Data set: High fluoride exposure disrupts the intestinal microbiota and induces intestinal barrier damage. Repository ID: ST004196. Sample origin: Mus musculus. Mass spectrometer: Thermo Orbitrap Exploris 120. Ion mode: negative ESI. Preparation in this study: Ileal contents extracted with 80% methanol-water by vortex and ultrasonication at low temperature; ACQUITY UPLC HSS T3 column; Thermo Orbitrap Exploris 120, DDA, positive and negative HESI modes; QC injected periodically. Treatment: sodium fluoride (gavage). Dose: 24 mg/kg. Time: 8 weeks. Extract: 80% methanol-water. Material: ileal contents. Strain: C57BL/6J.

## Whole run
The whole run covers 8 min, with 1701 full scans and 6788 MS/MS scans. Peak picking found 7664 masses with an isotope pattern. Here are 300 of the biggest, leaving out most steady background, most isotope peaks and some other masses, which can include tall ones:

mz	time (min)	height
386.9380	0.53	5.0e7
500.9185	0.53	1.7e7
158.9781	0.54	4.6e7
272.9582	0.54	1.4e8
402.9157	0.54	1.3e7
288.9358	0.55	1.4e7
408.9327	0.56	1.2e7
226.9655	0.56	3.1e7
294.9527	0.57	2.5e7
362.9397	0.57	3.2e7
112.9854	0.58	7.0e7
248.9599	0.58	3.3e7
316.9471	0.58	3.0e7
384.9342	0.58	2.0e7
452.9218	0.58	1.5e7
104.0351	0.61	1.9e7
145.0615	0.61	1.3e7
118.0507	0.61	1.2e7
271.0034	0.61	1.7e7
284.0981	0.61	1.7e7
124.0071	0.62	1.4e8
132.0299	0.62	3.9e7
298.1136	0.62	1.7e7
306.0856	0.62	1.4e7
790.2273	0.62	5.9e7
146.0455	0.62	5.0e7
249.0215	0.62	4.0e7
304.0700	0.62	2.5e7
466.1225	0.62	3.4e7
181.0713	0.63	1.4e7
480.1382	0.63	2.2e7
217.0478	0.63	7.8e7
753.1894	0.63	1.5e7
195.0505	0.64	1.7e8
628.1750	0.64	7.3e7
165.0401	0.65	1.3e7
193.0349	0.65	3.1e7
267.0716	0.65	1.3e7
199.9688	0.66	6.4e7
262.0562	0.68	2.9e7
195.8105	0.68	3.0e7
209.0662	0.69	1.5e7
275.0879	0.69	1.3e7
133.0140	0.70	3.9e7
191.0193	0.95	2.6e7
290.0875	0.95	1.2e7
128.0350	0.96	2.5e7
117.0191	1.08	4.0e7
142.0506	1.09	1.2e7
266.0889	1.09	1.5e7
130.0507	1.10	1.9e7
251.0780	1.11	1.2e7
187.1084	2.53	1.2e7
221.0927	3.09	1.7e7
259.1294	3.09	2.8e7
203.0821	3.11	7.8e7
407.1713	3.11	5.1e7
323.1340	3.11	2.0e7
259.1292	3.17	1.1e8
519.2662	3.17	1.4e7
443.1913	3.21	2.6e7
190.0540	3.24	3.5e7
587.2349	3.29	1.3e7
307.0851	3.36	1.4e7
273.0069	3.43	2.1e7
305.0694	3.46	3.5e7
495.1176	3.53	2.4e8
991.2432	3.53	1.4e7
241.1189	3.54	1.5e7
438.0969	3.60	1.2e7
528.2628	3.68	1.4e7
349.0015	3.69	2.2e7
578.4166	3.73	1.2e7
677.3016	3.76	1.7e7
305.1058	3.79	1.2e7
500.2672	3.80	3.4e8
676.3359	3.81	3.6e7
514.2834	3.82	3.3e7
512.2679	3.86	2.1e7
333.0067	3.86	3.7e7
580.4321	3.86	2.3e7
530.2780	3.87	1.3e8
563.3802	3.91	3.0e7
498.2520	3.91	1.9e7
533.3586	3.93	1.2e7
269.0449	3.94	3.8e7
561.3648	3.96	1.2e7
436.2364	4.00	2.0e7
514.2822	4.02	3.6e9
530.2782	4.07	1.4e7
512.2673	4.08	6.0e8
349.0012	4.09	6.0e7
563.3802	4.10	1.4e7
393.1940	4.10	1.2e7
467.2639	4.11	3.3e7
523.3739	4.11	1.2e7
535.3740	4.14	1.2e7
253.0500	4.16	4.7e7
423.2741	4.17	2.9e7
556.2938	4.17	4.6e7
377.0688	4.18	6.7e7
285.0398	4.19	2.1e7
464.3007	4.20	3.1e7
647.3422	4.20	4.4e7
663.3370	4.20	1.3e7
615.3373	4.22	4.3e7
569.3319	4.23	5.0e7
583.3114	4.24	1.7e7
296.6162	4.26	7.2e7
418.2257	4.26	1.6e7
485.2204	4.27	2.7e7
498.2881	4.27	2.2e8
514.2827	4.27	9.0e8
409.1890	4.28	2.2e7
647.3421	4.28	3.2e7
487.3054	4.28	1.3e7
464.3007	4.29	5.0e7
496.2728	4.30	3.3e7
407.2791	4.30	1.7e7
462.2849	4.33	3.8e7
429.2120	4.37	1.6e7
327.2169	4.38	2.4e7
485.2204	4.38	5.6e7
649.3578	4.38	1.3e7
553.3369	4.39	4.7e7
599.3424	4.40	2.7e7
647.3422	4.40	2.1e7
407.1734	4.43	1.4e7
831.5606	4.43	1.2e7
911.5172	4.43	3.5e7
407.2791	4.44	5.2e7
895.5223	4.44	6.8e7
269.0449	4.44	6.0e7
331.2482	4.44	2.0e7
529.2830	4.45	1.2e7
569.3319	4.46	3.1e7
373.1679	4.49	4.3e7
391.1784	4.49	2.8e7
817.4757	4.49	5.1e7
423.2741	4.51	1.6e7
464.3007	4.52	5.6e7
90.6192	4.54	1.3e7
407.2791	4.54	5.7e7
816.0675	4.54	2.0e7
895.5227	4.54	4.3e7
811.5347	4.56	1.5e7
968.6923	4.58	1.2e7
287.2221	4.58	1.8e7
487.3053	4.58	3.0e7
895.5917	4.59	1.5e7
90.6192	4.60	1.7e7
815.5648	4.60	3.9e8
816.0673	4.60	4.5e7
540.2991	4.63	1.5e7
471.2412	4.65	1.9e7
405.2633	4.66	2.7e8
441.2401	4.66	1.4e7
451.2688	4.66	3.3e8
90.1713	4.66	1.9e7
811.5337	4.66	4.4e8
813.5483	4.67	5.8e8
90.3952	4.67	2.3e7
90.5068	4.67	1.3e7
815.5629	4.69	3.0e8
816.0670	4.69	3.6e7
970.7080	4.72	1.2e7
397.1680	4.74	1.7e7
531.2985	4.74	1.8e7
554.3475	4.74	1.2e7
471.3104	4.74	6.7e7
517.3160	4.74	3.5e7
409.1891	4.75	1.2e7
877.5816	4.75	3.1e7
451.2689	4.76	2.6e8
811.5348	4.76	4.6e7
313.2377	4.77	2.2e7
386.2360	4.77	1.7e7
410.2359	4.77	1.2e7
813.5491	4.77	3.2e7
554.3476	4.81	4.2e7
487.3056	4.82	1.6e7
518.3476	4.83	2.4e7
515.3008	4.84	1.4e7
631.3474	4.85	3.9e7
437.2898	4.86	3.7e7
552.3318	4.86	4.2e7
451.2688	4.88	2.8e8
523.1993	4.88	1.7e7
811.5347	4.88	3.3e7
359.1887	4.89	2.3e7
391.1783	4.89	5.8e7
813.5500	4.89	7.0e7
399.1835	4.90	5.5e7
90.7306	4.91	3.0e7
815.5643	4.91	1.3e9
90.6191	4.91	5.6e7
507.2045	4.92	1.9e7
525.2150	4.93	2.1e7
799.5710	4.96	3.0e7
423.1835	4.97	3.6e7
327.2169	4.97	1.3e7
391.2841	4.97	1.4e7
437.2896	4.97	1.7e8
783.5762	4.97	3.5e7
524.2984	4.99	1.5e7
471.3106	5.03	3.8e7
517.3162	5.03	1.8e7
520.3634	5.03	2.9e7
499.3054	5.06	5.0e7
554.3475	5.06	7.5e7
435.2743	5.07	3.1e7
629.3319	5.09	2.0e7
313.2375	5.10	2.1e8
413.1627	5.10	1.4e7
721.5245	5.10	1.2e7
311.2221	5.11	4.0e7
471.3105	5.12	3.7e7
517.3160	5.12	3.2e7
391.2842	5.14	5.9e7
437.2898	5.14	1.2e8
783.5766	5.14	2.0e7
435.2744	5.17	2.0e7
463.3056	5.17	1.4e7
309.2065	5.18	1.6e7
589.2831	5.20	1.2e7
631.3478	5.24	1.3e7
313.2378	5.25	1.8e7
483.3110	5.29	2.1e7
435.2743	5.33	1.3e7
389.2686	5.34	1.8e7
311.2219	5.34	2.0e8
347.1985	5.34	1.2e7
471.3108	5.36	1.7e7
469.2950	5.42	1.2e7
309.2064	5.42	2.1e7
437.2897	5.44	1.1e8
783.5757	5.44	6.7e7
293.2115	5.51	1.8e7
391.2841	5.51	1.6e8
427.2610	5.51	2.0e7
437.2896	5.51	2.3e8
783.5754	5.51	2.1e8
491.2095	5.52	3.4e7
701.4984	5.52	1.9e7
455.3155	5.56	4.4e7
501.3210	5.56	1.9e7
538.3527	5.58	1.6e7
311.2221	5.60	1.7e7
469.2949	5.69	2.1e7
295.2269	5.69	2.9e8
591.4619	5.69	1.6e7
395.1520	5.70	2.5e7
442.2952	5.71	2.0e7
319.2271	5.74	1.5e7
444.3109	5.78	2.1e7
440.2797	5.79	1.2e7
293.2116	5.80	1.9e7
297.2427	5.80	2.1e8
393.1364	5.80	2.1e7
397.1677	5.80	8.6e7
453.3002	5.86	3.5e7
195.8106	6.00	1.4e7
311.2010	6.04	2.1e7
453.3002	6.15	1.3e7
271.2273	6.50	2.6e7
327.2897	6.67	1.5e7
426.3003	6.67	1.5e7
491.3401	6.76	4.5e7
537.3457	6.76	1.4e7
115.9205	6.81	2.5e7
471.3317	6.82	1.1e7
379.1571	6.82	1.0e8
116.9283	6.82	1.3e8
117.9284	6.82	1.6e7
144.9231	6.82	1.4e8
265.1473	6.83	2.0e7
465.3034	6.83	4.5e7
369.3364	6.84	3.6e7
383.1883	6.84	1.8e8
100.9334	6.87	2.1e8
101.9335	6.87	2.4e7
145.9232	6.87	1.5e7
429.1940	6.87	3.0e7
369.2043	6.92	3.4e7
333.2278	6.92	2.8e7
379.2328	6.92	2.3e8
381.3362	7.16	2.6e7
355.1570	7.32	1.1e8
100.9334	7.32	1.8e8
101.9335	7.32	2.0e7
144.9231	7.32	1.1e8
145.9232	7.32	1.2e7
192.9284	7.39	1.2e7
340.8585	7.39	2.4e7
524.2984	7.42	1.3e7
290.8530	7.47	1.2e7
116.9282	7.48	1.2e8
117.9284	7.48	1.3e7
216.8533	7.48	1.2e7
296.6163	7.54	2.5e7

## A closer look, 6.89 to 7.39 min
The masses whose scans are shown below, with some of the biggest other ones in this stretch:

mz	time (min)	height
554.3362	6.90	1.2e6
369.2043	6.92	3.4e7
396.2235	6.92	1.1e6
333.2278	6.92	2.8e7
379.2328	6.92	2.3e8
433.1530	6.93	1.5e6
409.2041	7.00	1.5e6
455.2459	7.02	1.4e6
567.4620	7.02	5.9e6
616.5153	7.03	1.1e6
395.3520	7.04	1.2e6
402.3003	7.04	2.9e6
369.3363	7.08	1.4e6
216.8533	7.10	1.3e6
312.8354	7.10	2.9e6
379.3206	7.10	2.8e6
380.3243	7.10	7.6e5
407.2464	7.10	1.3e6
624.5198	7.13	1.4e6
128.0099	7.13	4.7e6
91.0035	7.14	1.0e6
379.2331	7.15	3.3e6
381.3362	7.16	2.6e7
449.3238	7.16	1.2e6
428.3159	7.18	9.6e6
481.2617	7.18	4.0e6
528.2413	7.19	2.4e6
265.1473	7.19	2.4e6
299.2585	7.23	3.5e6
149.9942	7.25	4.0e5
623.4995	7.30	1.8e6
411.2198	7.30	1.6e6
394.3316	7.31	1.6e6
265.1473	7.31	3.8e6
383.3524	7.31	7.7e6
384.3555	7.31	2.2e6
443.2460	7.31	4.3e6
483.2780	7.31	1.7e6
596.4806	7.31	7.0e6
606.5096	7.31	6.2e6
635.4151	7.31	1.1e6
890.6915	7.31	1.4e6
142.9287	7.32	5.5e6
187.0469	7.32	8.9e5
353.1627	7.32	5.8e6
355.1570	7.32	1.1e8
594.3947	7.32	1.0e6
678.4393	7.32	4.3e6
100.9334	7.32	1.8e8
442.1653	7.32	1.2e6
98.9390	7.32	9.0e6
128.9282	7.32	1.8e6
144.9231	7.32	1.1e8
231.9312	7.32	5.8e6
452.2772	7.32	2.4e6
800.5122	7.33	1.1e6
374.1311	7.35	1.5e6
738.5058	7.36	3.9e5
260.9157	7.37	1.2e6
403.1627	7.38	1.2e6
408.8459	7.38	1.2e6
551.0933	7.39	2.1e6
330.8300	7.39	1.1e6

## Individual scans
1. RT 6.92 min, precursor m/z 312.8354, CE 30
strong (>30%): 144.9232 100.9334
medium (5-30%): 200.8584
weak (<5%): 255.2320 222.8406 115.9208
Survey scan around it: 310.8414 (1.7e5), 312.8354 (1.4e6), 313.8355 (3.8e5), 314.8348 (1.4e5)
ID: Likely inorganic or metal-containing ion. (p = 0.80)

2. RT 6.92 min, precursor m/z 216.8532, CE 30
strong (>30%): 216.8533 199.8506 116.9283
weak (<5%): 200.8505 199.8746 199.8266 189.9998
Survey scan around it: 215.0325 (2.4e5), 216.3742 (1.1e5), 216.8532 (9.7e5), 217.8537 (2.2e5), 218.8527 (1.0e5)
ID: Likely inorganic or metal-containing ion. (p = 0.80)

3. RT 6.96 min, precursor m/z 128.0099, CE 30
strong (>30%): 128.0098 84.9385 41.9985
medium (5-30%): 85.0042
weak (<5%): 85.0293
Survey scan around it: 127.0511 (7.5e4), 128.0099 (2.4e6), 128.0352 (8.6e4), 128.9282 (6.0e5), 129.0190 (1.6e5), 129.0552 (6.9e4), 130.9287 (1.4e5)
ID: Composition C3H2N3O3-; not identified further. (p = 1.00).
Assigned peaks:
  41.9985 CNO-
  85.0042 C2HN2O2-
  128.0098 precursor

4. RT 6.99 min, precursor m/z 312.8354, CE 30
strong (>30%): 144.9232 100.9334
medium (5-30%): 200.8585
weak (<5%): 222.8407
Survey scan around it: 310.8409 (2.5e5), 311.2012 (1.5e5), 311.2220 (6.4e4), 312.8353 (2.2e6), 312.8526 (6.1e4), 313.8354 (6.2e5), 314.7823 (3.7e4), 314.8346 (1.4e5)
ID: Likely inorganic or metal-containing ion. (p = 0.80)

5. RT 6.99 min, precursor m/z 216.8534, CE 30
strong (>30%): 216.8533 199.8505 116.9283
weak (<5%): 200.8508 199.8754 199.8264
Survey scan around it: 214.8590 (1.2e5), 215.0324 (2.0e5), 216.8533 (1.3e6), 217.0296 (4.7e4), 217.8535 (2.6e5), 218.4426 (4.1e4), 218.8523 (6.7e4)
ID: Likely inorganic or metal-containing ion. (p = 0.80)

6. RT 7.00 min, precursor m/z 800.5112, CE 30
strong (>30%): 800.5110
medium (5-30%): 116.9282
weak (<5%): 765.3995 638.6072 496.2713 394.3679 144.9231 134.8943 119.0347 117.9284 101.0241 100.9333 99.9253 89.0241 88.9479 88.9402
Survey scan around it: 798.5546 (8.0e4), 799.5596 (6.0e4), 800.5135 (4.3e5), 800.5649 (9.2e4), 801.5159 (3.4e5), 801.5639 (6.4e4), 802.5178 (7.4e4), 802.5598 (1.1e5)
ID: Low-mass fragments fit 119.0347 C4H7O4-, 101.0241 C4H5O3-, 89.0241 C3H5O3-.

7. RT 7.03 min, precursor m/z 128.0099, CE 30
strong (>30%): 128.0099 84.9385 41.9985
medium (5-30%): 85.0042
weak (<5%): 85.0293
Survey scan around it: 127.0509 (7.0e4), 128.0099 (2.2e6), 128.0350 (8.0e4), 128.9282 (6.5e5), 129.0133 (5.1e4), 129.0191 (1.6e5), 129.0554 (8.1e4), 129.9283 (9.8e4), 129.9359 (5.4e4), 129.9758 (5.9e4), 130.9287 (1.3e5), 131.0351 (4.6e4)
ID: Composition C3H2N3O3-; not identified further. (p = 1.00).
Assigned peaks:
  41.9985 CNO-
  85.0042 C2HN2O2-
  128.0099 precursor

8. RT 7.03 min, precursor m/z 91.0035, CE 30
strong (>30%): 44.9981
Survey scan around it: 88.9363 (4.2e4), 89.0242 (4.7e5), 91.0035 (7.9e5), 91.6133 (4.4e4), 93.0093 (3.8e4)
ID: Composition C2H3O4-; not identified further. (p = 0.94).
Assigned peaks:
  44.9981 CHO2-

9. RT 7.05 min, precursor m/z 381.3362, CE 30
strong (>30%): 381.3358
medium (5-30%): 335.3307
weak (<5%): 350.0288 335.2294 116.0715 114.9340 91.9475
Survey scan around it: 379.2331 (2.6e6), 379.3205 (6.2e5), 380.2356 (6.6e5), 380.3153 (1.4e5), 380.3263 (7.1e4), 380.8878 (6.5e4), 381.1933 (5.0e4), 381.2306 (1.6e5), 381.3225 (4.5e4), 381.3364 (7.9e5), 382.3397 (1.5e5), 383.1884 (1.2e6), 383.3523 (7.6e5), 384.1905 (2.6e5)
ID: Tentative composition C24H45O3-. (p = 0.81). Class: Fatty Acyls. A better scan would help confirm this.
Assigned peaks:
  335.3307 C23H43O-
  381.3358 precursor

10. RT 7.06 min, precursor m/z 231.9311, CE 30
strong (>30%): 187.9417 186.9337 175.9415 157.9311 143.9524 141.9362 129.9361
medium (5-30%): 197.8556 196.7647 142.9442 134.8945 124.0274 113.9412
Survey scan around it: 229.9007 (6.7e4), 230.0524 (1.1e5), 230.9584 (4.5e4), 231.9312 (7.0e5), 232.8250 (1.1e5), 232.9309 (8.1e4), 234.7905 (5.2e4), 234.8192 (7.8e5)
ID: Likely inorganic or metal-containing ion. (p = 0.80)

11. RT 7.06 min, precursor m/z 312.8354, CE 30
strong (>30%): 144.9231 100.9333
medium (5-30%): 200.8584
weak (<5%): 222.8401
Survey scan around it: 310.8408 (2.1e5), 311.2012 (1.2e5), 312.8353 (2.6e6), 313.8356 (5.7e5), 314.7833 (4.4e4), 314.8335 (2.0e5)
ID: Likely inorganic or metal-containing ion. (p = 0.80)

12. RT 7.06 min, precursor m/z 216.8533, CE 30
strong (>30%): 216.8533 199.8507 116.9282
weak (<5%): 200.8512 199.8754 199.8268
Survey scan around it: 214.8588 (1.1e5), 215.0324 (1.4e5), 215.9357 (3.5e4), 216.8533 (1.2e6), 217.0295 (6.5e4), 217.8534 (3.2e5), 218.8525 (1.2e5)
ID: Likely inorganic or metal-containing ion. (p = 0.80)

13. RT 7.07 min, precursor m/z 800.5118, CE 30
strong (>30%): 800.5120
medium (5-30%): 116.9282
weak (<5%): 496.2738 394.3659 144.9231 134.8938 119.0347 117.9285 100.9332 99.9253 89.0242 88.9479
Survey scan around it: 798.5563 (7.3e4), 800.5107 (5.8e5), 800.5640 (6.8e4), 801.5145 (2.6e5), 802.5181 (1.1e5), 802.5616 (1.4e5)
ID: Low-mass fragments fit 119.0347 C4H7O4-, 89.0242 C3H5O3-.

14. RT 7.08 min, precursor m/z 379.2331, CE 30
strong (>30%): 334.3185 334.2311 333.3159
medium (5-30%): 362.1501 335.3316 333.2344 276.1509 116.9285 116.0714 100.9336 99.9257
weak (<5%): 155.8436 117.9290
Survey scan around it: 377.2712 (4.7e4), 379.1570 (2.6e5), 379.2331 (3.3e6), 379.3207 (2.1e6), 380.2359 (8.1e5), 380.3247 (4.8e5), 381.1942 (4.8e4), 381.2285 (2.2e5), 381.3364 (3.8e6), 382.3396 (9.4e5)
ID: Tentative composition C18H35O8-. Another ion of the same compound would help confirm this.

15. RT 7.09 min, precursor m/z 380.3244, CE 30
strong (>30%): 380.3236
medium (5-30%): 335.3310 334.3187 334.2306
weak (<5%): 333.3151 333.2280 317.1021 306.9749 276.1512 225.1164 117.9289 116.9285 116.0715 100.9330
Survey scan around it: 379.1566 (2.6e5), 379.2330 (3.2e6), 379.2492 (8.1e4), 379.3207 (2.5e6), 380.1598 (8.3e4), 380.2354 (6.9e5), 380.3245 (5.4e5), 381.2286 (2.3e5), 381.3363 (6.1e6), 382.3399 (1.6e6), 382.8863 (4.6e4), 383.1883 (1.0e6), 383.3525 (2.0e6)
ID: Mass differences fit CH2O2 to 334.3187. Low-mass fragments fit 116.0715 C5H10NO2-. The spectrum may be mixed.

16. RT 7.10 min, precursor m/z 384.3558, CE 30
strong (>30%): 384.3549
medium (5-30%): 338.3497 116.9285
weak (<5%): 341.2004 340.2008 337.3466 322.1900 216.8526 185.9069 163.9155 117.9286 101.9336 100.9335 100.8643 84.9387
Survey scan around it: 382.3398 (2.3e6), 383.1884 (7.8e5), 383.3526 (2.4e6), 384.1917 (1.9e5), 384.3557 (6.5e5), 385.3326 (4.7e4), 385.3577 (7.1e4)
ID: Composition C24H47O3-; not identified further. The selected precursor is its M+1 isotope peak.

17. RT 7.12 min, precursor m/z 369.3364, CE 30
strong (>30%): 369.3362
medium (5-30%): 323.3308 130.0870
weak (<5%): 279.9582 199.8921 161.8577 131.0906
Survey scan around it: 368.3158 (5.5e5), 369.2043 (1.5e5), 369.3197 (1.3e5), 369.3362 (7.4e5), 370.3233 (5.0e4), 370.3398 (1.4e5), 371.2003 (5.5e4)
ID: Composition C23H45O3-; not identified further. (p = 0.99). Class: Fatty Acyls.
Assigned peaks:
  323.3308 C22H43O-
  369.3362 precursor

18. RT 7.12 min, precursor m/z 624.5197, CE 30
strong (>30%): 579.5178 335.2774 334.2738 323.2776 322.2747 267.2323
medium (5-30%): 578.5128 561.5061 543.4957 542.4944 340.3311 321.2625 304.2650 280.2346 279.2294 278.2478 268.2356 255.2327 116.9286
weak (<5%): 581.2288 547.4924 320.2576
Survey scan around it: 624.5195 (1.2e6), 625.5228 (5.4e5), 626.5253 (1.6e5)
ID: Composition C37H70NO6-; not identified further.

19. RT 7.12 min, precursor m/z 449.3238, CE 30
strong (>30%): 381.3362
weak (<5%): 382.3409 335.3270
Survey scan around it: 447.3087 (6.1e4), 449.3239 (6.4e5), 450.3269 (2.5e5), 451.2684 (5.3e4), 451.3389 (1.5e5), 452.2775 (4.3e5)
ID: Tentatively the lipid FA 24:1;O (C24H46O3, [M-H+HCOONa]-). Another ion of the same compound would help confirm this. (p = 0.58).
Assigned peaks:
  381.3362 C24H45O3-

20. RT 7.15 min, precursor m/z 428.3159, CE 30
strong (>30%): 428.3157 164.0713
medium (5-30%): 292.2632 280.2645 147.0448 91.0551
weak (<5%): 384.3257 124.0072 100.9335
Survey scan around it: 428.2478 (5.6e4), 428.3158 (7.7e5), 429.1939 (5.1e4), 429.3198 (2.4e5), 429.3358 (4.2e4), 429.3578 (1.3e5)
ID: Composition C27H42NO3-; not identified further. (p = 1.00). Class: Carboxylic acids and derivatives.
Assigned peaks:
  91.0551 C7H7-
  147.0448 C9H7O2-
  164.0713 C9H10NO2-
  280.2645 C18H34NO-
  292.2632 C19H34NO-
  384.3257 C26H42NO-
  428.3157 precursor

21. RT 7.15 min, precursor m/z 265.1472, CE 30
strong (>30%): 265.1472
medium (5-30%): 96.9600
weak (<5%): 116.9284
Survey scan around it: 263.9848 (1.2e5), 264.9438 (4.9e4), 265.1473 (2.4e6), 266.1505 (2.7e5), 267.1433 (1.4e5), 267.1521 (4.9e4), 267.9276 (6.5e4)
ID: [M-H]- of C12H26O4S: Dodecyl sulfate, CCCCCCCCCCCCOS(=O)(=O)O, or an isomer much like it. (p = 0.91). Class: Organic sulfuric acids and derivatives.
Assigned peaks:
  96.9600 HO4S-
  265.1472 precursor

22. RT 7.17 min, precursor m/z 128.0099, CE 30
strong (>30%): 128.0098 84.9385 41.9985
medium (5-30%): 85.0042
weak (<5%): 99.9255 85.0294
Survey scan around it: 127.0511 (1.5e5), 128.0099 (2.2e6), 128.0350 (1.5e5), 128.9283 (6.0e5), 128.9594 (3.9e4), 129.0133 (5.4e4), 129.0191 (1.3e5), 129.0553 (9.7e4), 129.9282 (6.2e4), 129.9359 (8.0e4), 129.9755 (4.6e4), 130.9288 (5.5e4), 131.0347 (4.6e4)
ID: Composition C3H2N3O3-; not identified further. (p = 1.00).
Assigned peaks:
  41.9985 CNO-
  85.0042 C2HN2O2-
  128.0098 precursor

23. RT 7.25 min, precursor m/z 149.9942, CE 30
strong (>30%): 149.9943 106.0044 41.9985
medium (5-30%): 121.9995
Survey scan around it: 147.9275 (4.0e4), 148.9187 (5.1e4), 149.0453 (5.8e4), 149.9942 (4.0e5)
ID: C5N3O3-; most likely C5HN3O3 as [M-H]-. No structure assigned. (p = 0.82).
Candidates for C5HN3O3 [M-H]-, with the chance of each:
  [1,3]oxazolo[5,4-d]pyrimidine-2,5-dione, O=C1N=CC2=NC(=O)OC2=N1, p=16%
  pyrrolo[3,4-d]imidazole-2,4,6-trione, O=c1nc2c(=O)[nH]c(=O)c-2n1, p=6%
  none of these, p=78%
Assigned peaks:
  106.0044 C4N3O-
  121.9995 C4N3O2-
  149.9943 precursor

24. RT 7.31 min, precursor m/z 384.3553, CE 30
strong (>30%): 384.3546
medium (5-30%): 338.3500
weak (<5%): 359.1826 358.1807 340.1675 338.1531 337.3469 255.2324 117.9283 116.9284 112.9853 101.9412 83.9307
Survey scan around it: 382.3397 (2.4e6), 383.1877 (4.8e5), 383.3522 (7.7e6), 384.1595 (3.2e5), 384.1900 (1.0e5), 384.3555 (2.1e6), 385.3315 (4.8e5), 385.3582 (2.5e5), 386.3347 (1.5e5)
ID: Composition C24H47O3-; not identified further. The selected precursor is its M+1 isotope peak.

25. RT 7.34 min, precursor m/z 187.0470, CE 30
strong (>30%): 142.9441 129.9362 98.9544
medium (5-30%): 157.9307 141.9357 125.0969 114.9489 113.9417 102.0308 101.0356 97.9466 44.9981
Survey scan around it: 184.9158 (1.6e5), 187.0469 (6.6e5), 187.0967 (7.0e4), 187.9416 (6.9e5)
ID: Low-mass fragments fit 101.0356 C3H5N2O2-.

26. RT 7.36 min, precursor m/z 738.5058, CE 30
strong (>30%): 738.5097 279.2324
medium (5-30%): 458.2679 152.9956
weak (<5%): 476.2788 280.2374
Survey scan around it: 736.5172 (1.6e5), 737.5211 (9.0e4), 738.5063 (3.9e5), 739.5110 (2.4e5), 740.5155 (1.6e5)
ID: C41H73NO8P-; most likely C41H74NO8P as [M-H]-. No structure assigned. (p = 1.00). Class: Glycerophospholipids.
Assigned peaks:
  152.9956 C3H6O5P-
  279.2324 C18H31O2-
  458.2679 C23H41NO6P-
  738.5097 precursor

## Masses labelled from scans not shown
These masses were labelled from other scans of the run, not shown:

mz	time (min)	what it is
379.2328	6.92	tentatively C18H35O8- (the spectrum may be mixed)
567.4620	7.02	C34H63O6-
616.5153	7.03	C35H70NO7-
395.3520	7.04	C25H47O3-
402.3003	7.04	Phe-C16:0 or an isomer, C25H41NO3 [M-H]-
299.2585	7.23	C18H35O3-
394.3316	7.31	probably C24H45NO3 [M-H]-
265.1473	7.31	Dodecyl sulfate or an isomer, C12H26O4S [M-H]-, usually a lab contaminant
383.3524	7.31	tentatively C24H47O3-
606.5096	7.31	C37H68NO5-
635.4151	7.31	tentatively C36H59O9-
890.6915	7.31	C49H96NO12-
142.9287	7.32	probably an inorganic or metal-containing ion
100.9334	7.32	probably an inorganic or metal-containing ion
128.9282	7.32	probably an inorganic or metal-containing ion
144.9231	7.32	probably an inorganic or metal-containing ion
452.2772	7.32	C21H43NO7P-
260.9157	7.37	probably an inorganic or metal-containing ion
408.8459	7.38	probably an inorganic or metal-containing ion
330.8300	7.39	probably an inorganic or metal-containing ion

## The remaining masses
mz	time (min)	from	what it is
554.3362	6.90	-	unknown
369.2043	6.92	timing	probably [M+Cl]- of the molecule that gives 379.2328 (tentatively C17H34O6)
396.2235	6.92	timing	probably [M+NO3]- of the molecule that gives 379.2328 (tentatively C17H34O6)
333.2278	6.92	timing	probably [M-H]- of the molecule that gives 379.2328 (tentatively C17H34O6)
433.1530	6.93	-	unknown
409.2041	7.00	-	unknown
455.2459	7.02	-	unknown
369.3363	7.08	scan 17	C23H45O3-
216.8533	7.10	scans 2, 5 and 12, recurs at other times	probably an inorganic or metal-containing ion (perhaps background, or a peak's tail)
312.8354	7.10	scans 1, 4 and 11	probably an inorganic or metal-containing ion
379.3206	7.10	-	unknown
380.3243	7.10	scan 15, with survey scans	probably an isotope peak of 379.3206
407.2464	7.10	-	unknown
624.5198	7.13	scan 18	probably C37H70NO6-
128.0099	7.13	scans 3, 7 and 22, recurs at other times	C3H2N3O3- (perhaps background, or a peak's tail)
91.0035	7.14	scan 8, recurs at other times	C2H3O4- (perhaps background, or a peak's tail)
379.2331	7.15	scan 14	tentatively C18H35O8-
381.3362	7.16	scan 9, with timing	probably [M-H]- of the molecule that gives 449.3238 (tentatively FA 24:1;O)
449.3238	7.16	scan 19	tentatively FA 24:1;O, C24H46O3 [M-H+HCOONa]-
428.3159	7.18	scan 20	C27H42NO3-
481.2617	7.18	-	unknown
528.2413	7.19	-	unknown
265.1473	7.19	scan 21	Dodecyl sulfate or an isomer, C12H26O4S [M-H]-, usually a lab contaminant
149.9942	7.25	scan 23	probably C5HN3O3 [M-H]-
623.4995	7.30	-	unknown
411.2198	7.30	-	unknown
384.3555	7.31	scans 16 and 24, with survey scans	probably an isotope peak of 383.3524
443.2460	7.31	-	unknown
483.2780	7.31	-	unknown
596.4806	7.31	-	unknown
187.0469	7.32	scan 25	unknown
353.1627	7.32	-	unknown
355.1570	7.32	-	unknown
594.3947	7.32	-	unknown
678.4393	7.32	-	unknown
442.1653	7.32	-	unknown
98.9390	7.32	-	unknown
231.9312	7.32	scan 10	probably an inorganic or metal-containing ion
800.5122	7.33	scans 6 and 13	unknown
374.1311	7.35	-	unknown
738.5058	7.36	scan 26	probably C41H74NO8P [M-H]-
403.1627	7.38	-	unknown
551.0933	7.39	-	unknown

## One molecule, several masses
- At 6.92 min, 4 masses probably come from one molecule, C17H34O6: 379.2328 [M+HCOO]-, 333.2278 [M-H]-, 369.2043 [M+Cl]- and 396.2235 [M+NO3]-.
- At 7.16 min, 2 masses probably come from one molecule, tentatively FA 24:1;O (C24H46O3): 449.3238 [M-H+HCOONa]- and 381.3362 [M-H]-.